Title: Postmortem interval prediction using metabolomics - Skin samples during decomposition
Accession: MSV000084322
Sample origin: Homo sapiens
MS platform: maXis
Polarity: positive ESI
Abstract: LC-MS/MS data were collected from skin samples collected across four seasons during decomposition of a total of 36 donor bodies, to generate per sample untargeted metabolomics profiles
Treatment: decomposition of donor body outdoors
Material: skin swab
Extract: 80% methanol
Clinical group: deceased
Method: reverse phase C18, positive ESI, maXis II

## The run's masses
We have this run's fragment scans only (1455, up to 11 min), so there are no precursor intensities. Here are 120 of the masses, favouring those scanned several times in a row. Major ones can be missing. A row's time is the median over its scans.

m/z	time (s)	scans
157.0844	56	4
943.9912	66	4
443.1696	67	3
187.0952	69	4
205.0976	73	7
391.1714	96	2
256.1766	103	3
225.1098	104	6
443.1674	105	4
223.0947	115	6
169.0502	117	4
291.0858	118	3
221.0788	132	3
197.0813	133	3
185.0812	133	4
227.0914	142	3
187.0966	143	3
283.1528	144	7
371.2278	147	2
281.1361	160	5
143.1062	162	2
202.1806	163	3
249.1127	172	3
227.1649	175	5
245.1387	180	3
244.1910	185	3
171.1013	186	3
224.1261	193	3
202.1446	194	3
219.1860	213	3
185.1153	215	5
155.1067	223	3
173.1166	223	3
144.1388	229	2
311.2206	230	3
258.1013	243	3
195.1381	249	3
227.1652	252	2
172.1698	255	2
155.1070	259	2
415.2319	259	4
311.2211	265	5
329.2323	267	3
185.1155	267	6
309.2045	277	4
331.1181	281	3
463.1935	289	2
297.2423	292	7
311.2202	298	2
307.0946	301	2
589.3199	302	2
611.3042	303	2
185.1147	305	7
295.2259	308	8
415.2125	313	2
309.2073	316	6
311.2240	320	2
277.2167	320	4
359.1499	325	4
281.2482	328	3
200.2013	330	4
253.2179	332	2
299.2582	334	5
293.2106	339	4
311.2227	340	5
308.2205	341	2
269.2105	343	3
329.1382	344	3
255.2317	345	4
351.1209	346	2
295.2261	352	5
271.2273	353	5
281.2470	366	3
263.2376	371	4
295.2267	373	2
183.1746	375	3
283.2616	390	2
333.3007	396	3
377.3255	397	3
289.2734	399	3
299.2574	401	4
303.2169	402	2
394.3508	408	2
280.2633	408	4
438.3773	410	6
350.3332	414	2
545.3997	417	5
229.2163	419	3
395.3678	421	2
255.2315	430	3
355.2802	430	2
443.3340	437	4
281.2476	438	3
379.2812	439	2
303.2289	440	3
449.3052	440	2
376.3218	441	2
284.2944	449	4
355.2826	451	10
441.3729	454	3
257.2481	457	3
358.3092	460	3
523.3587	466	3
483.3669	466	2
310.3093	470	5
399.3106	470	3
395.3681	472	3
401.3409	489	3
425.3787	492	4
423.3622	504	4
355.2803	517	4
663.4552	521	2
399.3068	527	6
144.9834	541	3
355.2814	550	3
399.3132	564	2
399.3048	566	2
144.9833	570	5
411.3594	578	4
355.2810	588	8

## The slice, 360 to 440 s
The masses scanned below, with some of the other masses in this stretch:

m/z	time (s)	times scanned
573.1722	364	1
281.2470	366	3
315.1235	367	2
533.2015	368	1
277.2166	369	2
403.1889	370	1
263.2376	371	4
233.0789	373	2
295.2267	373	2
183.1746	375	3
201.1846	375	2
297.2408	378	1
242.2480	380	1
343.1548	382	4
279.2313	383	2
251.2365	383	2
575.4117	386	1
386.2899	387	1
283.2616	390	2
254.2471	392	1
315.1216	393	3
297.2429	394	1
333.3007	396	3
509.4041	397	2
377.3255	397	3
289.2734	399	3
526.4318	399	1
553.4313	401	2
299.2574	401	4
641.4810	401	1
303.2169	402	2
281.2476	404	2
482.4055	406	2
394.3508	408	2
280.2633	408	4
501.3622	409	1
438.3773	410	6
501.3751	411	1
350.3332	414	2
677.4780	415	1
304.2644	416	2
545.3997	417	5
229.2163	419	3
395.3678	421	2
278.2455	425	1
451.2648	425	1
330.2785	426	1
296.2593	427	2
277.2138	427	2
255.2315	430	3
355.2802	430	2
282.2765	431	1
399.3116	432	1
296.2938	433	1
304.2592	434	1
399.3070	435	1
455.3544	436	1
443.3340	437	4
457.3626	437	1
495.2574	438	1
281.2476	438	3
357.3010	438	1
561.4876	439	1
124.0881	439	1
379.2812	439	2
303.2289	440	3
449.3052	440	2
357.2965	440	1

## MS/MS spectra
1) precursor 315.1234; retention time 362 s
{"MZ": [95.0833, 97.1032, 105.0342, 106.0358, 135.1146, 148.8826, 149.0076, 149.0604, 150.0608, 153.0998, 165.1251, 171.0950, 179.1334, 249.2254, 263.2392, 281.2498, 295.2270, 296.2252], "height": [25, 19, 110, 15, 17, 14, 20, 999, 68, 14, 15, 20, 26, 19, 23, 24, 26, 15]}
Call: [M+H]+ of C18H18O5, probably Diethylene glycol dibenzoate, O=C(OCCOCCOC(=O)c1ccccc1)c1ccccc1. A better scan would help confirm this.
Fragment ions:
149.0604: C9H9O2+ (*CCOC(=O)c1ccccc1)
105.0342: C7H5O+ benzoyl
Structure candidates for C18H18O5 [M+H]+, most likely first:
Diethylene glycol dibenzoate, O=C(OCCOCCOC(=O)c1ccccc1)c1ccccc1 (0.87)
not listed (0.13)

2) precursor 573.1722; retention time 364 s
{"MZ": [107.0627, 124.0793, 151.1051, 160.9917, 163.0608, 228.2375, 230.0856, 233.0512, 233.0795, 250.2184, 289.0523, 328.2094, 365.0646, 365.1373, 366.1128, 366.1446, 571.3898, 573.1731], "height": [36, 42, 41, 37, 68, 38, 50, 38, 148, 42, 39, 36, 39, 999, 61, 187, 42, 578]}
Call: C30H30NaO10+; most likely C30H30O10 as [M+Na]+. No structure assigned. A better scan would help confirm this.
Fragment ions:
573.1731: C30H30NaO10+ precursor
163.0608: C6H11O5+
Structure candidates for C30H30O10 [M+Na]+, most likely first:
O=C(OCCOCCOC(=O)c1ccccc1C(=O)OCCOCCOC(=O)c1ccccc1)c1ccccc1 (in silico) (0.13)
not listed (0.87)

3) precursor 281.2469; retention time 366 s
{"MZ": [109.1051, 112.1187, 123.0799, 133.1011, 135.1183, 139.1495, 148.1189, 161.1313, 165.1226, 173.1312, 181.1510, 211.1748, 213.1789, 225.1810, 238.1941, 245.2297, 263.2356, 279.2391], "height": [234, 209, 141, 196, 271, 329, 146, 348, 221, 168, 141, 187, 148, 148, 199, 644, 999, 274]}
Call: Ion formula C18H33O2+; adduct and structure open.

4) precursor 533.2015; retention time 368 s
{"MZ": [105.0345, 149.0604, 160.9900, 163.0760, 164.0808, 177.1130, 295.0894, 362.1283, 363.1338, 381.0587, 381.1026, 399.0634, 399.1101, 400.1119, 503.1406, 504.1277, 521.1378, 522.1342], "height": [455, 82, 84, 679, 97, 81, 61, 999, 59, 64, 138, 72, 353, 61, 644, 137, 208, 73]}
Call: [M+H]+ of C26H25FN8O4; best candidate, uncertain: C#CCN(Cc1cc2c(=O)[nH]c(C)nc2cc1C)c1ccc(C(=O)NC(CCc2nn[nH]n2)C(=O)O)c(F)c1. A better scan would help confirm this.
Structure candidates for C26H25FN8O4 [M+H]+, most likely first:
C#CCN(Cc1cc2c(=O)[nH]c(C)nc2cc1C)c1ccc(C(=O)NC(CCc2nn[nH]n2)C(=O)O)c(F)c1 (0.65)
not listed (0.35)

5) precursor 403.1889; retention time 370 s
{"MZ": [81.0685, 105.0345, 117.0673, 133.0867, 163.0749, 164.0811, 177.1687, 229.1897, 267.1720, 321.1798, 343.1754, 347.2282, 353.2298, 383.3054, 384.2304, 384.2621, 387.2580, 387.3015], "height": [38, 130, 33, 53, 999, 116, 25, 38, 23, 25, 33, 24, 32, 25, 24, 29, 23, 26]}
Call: Best ion formula, uncertain: C21H27N2O6+.
Fragment ions:
163.0749: C10H11O2+
105.0345: C7H5O+

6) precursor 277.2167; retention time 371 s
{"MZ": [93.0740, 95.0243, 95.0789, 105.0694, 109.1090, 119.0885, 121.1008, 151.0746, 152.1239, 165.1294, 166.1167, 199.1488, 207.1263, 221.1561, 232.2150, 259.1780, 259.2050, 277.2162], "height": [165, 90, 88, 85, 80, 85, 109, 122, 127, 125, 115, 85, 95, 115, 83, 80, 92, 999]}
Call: Ion formula C18H29O2+; adduct and structure open. A better scan would help confirm this.

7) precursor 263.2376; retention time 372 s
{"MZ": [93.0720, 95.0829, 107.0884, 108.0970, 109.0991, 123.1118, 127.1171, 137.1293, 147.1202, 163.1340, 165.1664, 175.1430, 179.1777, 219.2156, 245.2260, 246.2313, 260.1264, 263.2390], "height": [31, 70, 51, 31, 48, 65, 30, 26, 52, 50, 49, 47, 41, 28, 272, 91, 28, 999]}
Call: Ion formula C18H31O+; adduct and structure open.

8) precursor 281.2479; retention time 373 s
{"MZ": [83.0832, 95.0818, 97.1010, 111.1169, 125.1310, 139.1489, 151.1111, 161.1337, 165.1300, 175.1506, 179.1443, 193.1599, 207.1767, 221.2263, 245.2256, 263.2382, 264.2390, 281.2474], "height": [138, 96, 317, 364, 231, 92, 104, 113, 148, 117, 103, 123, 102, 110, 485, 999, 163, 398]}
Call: C18H33O2+; most likely C18H32O2 as [M+H]+. No structure assigned.
Fragment ions:
281.2474: C18H33O2+ precursor
263.2382: C18H31O+ loss of H2O
245.2256: C18H29+ loss of 2 H2O
221.2263: C16H29+ loss of C2H4O2
207.1767: C14H23O+ loss of C4H10O
193.1599: C13H21O+ loss of C5H12O
179.1443: C12H19O+
151.1111: C10H15O+
139.1489: C10H19+
125.1310: C9H17+
111.1169: C8H15+
97.1010: C7H13+

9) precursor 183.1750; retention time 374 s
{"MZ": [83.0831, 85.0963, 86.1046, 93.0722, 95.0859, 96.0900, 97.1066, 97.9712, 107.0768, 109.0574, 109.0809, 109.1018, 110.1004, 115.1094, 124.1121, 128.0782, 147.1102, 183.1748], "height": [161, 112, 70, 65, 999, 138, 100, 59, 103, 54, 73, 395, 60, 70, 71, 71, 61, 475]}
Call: [M+H-H2O]+ of C12H24O2; a weak lead is Dodecanoic acid, CCCCCCCCCCCC(=O)O or something close to it. A better scan would help confirm this.
Fragment ions:
183.1748: C12H23O+ precursor
109.1018: C8H13+ loss of C4H10O
95.0859: C7H11+ loss of C5H12O

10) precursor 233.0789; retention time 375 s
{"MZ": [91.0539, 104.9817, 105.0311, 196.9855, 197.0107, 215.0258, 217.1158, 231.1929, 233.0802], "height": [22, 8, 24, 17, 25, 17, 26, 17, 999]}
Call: Ion formula C11H14NaO4+; adduct and structure open. Another ion of the same compound would help confirm this.

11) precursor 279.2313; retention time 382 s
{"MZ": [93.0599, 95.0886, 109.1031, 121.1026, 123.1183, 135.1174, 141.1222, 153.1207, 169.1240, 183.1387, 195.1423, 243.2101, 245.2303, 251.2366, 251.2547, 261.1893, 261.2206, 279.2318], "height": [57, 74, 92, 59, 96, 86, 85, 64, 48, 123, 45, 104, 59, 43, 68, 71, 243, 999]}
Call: Ion formula C18H31O2+; adduct and structure open.

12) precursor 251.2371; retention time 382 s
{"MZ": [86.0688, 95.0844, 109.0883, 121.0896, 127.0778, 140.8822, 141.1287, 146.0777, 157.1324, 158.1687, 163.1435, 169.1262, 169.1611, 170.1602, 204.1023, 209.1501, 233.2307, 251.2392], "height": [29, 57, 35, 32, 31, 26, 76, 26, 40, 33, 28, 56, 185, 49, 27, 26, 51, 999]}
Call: Ion formula C17H31O+; adduct and structure open. A better scan would help confirm this.

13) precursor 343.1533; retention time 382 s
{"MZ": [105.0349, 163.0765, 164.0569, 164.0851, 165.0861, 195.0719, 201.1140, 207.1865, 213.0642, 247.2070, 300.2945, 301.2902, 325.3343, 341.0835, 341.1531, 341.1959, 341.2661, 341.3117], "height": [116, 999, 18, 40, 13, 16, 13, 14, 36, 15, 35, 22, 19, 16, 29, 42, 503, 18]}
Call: [M+H]+ of C20H22O5; best candidate, uncertain: Di(propylene glycol) dibenzoate, CC(COCC(C)OC(=O)c1ccccc1)OC(=O)c1ccccc1. A better scan would help confirm this.
Fragment ions:
163.0765: C10H11O2+
105.0349: C7H5O+
Structure candidates for C20H22O5 [M+H]+, most likely first:
Di(propylene glycol) dibenzoate, CC(COCC(C)OC(=O)c1ccccc1)OC(=O)c1ccccc1 (0.59)
2-(2-benzoyloxypropoxy)propyl benzoate, CC(COC(=O)c1ccccc1)OCC(C)OC(=O)c1ccccc1 (0.05)
not listed (0.36)

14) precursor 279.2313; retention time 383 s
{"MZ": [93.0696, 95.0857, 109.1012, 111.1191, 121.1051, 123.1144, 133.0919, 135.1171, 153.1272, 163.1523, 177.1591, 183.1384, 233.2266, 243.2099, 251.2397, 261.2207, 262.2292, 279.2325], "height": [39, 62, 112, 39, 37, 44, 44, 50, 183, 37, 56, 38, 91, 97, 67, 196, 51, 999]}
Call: Ion formula C18H31O2+; adduct and structure open.
Fragment ions:
279.2325: C18H31O2+ precursor
261.2207: C18H29O+ loss of H2O
251.2397: C17H31O+ loss of CO
243.2099: C18H27+ loss of 2 H2O
233.2266: C17H29+ loss of CH2O2
183.1384: C11H19O2+ loss of C7H12
153.1272: C10H17O+
135.1171: C10H15+
109.1012: C8H13+
95.0857: C7H11+
93.0696: C7H9+

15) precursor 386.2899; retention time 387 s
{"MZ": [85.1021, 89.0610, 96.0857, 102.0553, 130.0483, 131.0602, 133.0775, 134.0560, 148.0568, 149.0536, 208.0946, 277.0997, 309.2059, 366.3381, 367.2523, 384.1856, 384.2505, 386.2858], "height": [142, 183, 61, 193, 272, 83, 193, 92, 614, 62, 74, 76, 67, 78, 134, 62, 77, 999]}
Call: Ion formula C21H40NO5+; adduct and structure open.

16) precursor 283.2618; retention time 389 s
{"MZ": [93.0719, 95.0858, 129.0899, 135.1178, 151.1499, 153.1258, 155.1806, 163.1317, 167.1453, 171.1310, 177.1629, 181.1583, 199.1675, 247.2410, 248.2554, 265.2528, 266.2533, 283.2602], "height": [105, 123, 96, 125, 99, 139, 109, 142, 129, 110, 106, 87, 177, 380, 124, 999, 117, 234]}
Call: Ion formula C18H35O2+; adduct and structure open.
Fragment ions:
283.2602: C18H35O2+ precursor
265.2528: C18H33O+ loss of H2O
247.2410: C18H31+ loss of 2 H2O
199.1675: C12H23O2+ loss of C6H12
181.1583: C12H21O+
155.1806: C11H23+
153.1258: C10H17O+
151.1499: C11H19+
135.1178: C10H15+
129.0899: C7H13O2+
95.0858: C7H11+

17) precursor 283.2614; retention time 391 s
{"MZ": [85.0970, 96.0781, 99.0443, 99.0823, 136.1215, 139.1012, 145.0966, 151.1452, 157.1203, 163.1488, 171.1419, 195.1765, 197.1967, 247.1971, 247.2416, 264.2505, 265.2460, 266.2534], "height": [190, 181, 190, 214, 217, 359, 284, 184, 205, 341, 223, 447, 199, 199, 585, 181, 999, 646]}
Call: Ion formula C18H35O2+; adduct and structure open. A better scan would help confirm this. Much of the strong signal is not assigned to this ion.

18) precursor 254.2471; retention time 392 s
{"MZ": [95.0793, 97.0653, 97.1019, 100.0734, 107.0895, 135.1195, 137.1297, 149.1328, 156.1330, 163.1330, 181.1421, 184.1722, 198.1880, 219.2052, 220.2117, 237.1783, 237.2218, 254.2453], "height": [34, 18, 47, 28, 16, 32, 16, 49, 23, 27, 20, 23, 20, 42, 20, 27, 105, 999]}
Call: Best ion formula, uncertain: C16H32NO+.

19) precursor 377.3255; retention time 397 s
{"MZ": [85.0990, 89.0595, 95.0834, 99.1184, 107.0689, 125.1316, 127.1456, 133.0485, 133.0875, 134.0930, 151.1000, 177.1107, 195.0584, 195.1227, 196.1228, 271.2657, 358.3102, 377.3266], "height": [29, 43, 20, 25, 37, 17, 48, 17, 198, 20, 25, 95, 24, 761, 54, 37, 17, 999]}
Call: C21H45O5+; most likely C21H44O5 as [M+H]+. No structure assigned. Class: Organooxygen compounds.
Fragment ions:
377.3266: C21H45O5+ precursor
271.2657: C17H35O2+
195.1227: C8H19O5+
107.0689: C4H11O3+
Structure candidates for C21H44O5 [M+H]+, most likely first:
2-[2-[2-(2-tridecoxyethoxy)ethoxy]ethoxy]ethanol, CCCCCCCCCCCCCOCCOCCOCCOCCO (0.43)
2-[2-[2-[2-(11-methyldodecoxy)ethoxy]ethoxy]ethoxy]ethanol, CC(C)CCCCCCCCCCOCCOCCOCCOCCO (0.05)
not listed (0.52)

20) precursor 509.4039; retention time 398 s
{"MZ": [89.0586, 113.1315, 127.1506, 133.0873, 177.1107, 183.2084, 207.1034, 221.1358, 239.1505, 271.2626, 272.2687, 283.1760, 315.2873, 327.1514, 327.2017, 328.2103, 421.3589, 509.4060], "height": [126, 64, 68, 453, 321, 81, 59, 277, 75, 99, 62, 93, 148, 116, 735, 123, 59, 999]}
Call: Best ion formula, uncertain: C27H57O8+. A better scan would help confirm this.
Fragment ions:
509.4060: C27H57O8+ precursor
327.2017: C14H31O8+
315.2873: C19H39O3+
283.1760: C12H27O7+
271.2626: C17H35O2+
239.1505: C10H23O6+
207.1034: C12H15O3+
113.1315: C8H17+

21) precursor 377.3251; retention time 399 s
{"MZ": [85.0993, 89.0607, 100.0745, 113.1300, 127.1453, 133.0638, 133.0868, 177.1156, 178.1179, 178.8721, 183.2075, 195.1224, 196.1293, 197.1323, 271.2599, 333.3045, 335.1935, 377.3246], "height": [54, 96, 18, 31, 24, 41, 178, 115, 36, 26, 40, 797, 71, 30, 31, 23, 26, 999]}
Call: C21H45O5+; most likely C21H44O5 as [M+H]+. No structure assigned. A better scan would help confirm this.
Fragment ions:
377.3246: C21H45O5+ precursor
195.1224: C8H19O5+
Structure candidates for C21H44O5 [M+H]+, most likely first:
2-[2-[2-(2-tridecoxyethoxy)ethoxy]ethoxy]ethanol, CCCCCCCCCCCCCOCCOCCOCCOCCO (0.31)
1-[2-[2-[2-(2-hexoxyethoxy)ethoxy]ethoxy]ethoxy]heptane, CCCCCCCOCCOCCOCCOCCOCCCCCC (0.03)
2-[2-[2-(2-tridecan-5-yloxyethoxy)ethoxy]ethoxy]ethanol, CCCCCCCCC(CCCC)OCCOCCOCCOCCO (0.03)
1-[2-[2-[2-(2-pentoxyethoxy)ethoxy]ethoxy]ethoxy]octane, CCCCCCCCOCCOCCOCCOCCOCCCCC (0.03)
2-[2-[2-(2-tridecan-6-yloxyethoxy)ethoxy]ethoxy]ethanol, CCCCCCCC(CCCCC)OCCOCCOCCOCCO (0.03)
not listed (0.57)

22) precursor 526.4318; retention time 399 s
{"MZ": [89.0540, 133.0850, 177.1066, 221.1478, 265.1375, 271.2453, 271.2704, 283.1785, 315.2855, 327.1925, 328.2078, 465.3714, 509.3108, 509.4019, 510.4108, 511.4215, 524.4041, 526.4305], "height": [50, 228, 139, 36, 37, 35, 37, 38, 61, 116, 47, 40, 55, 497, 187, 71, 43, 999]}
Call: C27H60NO8+; most likely C27H56O8 as [M+NH4]+. No structure assigned. A better scan would help confirm this.
Fragment ions:
526.4305: C27H60NO8+ precursor
509.4019: C27H57O8+ loss of NH3
Structure candidates for C27H56O8 [M+NH4]+, most likely first:
CCCCCCCCCCCCCOCCOCCOCCOCCOCCOCCOCCO (0.18)
CC(C)CCCCCCCCCCOCCOCCOCCOCCOCCOCCOCCO (0.13)
not listed (0.69)

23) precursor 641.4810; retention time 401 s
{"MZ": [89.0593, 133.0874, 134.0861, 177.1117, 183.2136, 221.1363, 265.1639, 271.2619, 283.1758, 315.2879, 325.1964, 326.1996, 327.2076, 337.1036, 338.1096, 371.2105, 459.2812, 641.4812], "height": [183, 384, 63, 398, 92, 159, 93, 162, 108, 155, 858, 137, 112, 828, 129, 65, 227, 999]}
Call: C33H69O11+; most likely C33H68O11 as [M+H]+. No structure assigned.

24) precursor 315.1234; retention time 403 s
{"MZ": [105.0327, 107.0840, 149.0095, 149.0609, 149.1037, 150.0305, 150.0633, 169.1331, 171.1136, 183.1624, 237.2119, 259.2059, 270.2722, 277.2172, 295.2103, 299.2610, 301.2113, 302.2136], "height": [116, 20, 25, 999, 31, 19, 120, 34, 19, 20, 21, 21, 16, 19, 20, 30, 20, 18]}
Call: [M+H]+ of C18H18O5, probably Diethylene glycol dibenzoate, O=C(OCCOCCOC(=O)c1ccccc1)c1ccccc1.
Fragment ions:
149.0609: C9H9O2+ (*CCOC(=O)c1ccccc1)
105.0327: C7H5O+ benzoyl
Structure candidates for C18H18O5 [M+H]+, most likely first:
Diethylene glycol dibenzoate, O=C(OCCOCCOC(=O)c1ccccc1)c1ccccc1 (0.86)
not listed (0.14)

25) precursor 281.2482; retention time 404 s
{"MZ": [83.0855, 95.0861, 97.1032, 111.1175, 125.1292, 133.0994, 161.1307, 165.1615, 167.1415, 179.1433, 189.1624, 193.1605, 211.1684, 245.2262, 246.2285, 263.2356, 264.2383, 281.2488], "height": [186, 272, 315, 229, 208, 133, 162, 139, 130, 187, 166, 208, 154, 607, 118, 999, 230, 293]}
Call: Ion formula C18H33O2+; adduct and structure open.
Fragment ions:
281.2488: C18H33O2+ precursor
263.2356: C18H31O+ loss of H2O
245.2262: C18H29+ loss of 2 H2O
211.1684: C13H23O2+ loss of C5H10
193.1605: C13H21O+ loss of C5H12O
179.1433: C12H19O+
167.1415: C11H19O+
111.1175: C8H15+
95.0861: C7H11+
83.0855: C6H11+

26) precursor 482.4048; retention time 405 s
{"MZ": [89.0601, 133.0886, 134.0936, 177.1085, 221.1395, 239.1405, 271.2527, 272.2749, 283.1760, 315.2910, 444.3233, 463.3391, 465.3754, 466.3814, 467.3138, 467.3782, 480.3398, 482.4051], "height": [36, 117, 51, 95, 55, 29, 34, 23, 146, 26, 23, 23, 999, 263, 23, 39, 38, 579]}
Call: C25H56NO7+; most likely C25H52O7 as [M+NH4]+. No structure assigned. Class: Organooxygen compounds.
Fragment ions:
482.4051: C25H56NO7+ precursor
465.3754: C25H53O7+ loss of NH3
283.1760: C12H27O7+
Structure candidates for C25H52O7 [M+NH4]+, most likely first:
CCCCCCCCCCCCCOCCOCCOCCOCCOCCOCCO (0.33)
CC(C)CCCCCCCCCCOCCOCCOCCOCCOCCOCCO (0.15)
not listed (0.52)

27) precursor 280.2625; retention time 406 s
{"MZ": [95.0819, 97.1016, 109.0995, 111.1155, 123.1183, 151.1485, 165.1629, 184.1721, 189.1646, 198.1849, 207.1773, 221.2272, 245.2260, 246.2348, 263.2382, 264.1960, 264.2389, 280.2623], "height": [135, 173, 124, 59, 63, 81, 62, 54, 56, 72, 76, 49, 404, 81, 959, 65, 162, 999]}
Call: Best ion formula, uncertain: C18H34NO+.
Fragment ions:
280.2623: C18H34NO+ precursor
263.2382: C18H31O+ loss of NH3
245.2260: C18H29+ loss of H2O + NH3
221.2272: C16H29+ loss of C2H5NO
198.1849: C12H24NO+ loss of C6H10
165.1629: C12H21+
151.1485: C11H19+
123.1183: C9H15+
111.1155: C8H15+
109.0995: C8H13+
97.1016: C7H13+

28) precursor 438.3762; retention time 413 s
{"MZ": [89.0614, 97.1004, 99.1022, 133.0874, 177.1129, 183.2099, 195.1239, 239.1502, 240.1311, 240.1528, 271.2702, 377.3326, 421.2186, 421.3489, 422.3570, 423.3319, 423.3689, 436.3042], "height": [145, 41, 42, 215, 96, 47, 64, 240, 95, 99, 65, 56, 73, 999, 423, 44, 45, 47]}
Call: C23H52NO6+; most likely C23H48O6 as [M+NH4]+. No structure assigned.
Fragment ions:
421.3489: C23H49O6+ loss of NH3
239.1502: C10H23O6+
195.1239: C8H19O5+
183.2099: C13H27+
97.1004: C7H13+
Structure candidates for C23H48O6 [M+NH4]+, most likely first:
2-[2-[2-[2-(2-tridecoxyethoxy)ethoxy]ethoxy]ethoxy]ethanol, CCCCCCCCCCCCCOCCOCCOCCOCCOCCO (0.37)
CCCCCCCCCCC(C)COCCOCCOCCOCCOCCO (in silico) (0.03)
not listed (0.60)

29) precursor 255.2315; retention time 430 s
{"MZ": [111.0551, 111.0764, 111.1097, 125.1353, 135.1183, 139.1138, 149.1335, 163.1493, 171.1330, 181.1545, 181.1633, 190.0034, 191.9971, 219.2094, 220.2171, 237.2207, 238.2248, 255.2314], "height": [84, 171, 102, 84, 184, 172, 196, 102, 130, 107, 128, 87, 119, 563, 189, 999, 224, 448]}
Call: Ion formula C16H31O2+; adduct and structure open.
Fragment ions:
255.2314: C16H31O2+ precursor
237.2207: C16H29O+ loss of H2O
219.2094: C16H27+ loss of 2 H2O
135.1183: C10H15+

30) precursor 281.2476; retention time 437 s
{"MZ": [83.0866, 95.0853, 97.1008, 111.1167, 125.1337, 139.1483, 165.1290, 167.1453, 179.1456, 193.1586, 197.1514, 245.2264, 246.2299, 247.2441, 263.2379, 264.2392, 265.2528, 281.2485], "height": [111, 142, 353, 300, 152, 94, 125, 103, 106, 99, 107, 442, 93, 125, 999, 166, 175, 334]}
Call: Ion formula C18H33O2+; adduct and structure open. Possibly formed in the source.
Fragment ions:
281.2485: C18H33O2+ precursor
263.2379: C18H31O+ loss of H2O
245.2264: C18H29+ loss of 2 H2O
193.1586: C13H21O+ loss of C5H12O
165.1290: C11H17O+
139.1483: C10H19+
125.1337: C9H17+
111.1167: C8H15+
97.1008: C7H13+
95.0853: C7H11+
83.0866: C6H11+

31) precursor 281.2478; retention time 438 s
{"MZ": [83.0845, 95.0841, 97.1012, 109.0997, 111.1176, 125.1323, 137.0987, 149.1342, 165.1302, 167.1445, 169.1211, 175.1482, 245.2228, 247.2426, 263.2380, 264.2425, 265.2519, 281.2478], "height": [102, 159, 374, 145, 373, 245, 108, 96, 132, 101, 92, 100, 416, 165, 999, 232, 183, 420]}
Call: Ion formula C18H33O2+; adduct and structure open. Class: Fatty Acyls. Possibly formed in the source.
Fragment ions:
281.2478: C18H33O2+ precursor
263.2380: C18H31O+ loss of H2O
169.1211: C10H17O2+
167.1445: C11H19O+
149.1342: C11H17+
125.1323: C9H17+
111.1176: C8H15+
109.0997: C8H13+
97.1012: C7H13+
95.0841: C7H11+
83.0845: C6H11+

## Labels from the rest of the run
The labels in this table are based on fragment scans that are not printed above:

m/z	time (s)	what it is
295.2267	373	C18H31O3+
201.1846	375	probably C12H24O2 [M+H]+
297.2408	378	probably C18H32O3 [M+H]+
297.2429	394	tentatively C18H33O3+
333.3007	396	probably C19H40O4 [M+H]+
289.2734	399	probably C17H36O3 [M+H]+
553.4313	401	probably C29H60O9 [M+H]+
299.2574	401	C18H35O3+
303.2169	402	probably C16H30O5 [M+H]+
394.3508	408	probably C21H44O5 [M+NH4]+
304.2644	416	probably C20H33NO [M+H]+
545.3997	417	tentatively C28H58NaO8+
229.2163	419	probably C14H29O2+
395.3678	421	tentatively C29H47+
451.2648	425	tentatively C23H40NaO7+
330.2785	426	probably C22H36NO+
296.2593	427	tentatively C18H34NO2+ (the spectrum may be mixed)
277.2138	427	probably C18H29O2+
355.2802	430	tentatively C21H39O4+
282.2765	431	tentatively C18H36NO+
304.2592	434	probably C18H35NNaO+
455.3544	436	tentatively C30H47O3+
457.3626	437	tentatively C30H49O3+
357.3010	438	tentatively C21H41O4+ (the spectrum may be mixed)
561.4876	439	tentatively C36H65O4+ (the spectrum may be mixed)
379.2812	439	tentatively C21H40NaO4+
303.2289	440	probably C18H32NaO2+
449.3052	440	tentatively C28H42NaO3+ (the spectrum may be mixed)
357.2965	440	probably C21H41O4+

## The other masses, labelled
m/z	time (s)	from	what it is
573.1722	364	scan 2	probably C30H30O10 [M+Na]+
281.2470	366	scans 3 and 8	probably C18H32O2 [M+H]+
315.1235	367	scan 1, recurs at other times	likely Diethylene glycol dibenzoate, C18H18O5 [M+H]+, usually a lab contaminant (perhaps background, or a peak's tail)
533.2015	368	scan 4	tentatively C#CCN(Cc1cc2c(=O)[nH]c(C)nc2cc1C)c1ccc(C(=O)NC(CCc2nn[nH]n2)C(=O)O)c(F)c1, C26H25FN8O4 [M+H]+
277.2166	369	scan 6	probably C18H29O2+
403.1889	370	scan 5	tentatively C21H27N2O6+
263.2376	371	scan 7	probably C18H31O+
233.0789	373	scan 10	probably C11H14NaO4+
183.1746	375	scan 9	tentatively Dodecanoic acid or an isomer, C12H24O2 [M+H-H2O]+
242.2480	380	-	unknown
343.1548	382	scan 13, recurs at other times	tentatively Di(propylene glycol) dibenzoate, C20H22O5 [M+H]+, usually a lab contaminant (perhaps background, or a peak's tail)
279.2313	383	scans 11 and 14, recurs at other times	probably C18H31O2+ (perhaps background, or a peak's tail)
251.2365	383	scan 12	probably C17H31O+
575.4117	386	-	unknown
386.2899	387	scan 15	probably C21H40NO5+
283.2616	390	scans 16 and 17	C18H35O2+
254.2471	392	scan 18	tentatively C16H32NO+
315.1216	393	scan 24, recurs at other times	likely Diethylene glycol dibenzoate, C18H18O5 [M+H]+, usually a lab contaminant (perhaps background, or a peak's tail)
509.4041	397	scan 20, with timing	probably [M+H]+ of the molecule that gives 526.4318 (C27H56O8)
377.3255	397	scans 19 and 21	probably C21H44O5 [M+H]+
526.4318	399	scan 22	probably C27H56O8 [M+NH4]+
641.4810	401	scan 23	probably C33H68O11 [M+H]+
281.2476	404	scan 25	C18H33O2+
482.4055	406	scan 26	probably C25H52O7 [M+NH4]+
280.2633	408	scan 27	tentatively C18H34NO+
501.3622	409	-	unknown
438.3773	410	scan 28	probably C23H48O6 [M+NH4]+
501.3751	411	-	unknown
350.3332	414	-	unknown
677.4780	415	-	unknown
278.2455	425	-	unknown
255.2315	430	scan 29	C16H31O2+
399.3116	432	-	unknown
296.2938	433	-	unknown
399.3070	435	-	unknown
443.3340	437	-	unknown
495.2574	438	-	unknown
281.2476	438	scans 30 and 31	C18H33O2+
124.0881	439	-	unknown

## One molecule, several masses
- At 399 s, 2 masses probably come from one molecule, C27H56O8: 526.4318 [M+NH4]+ and 509.4041 [M+H]+.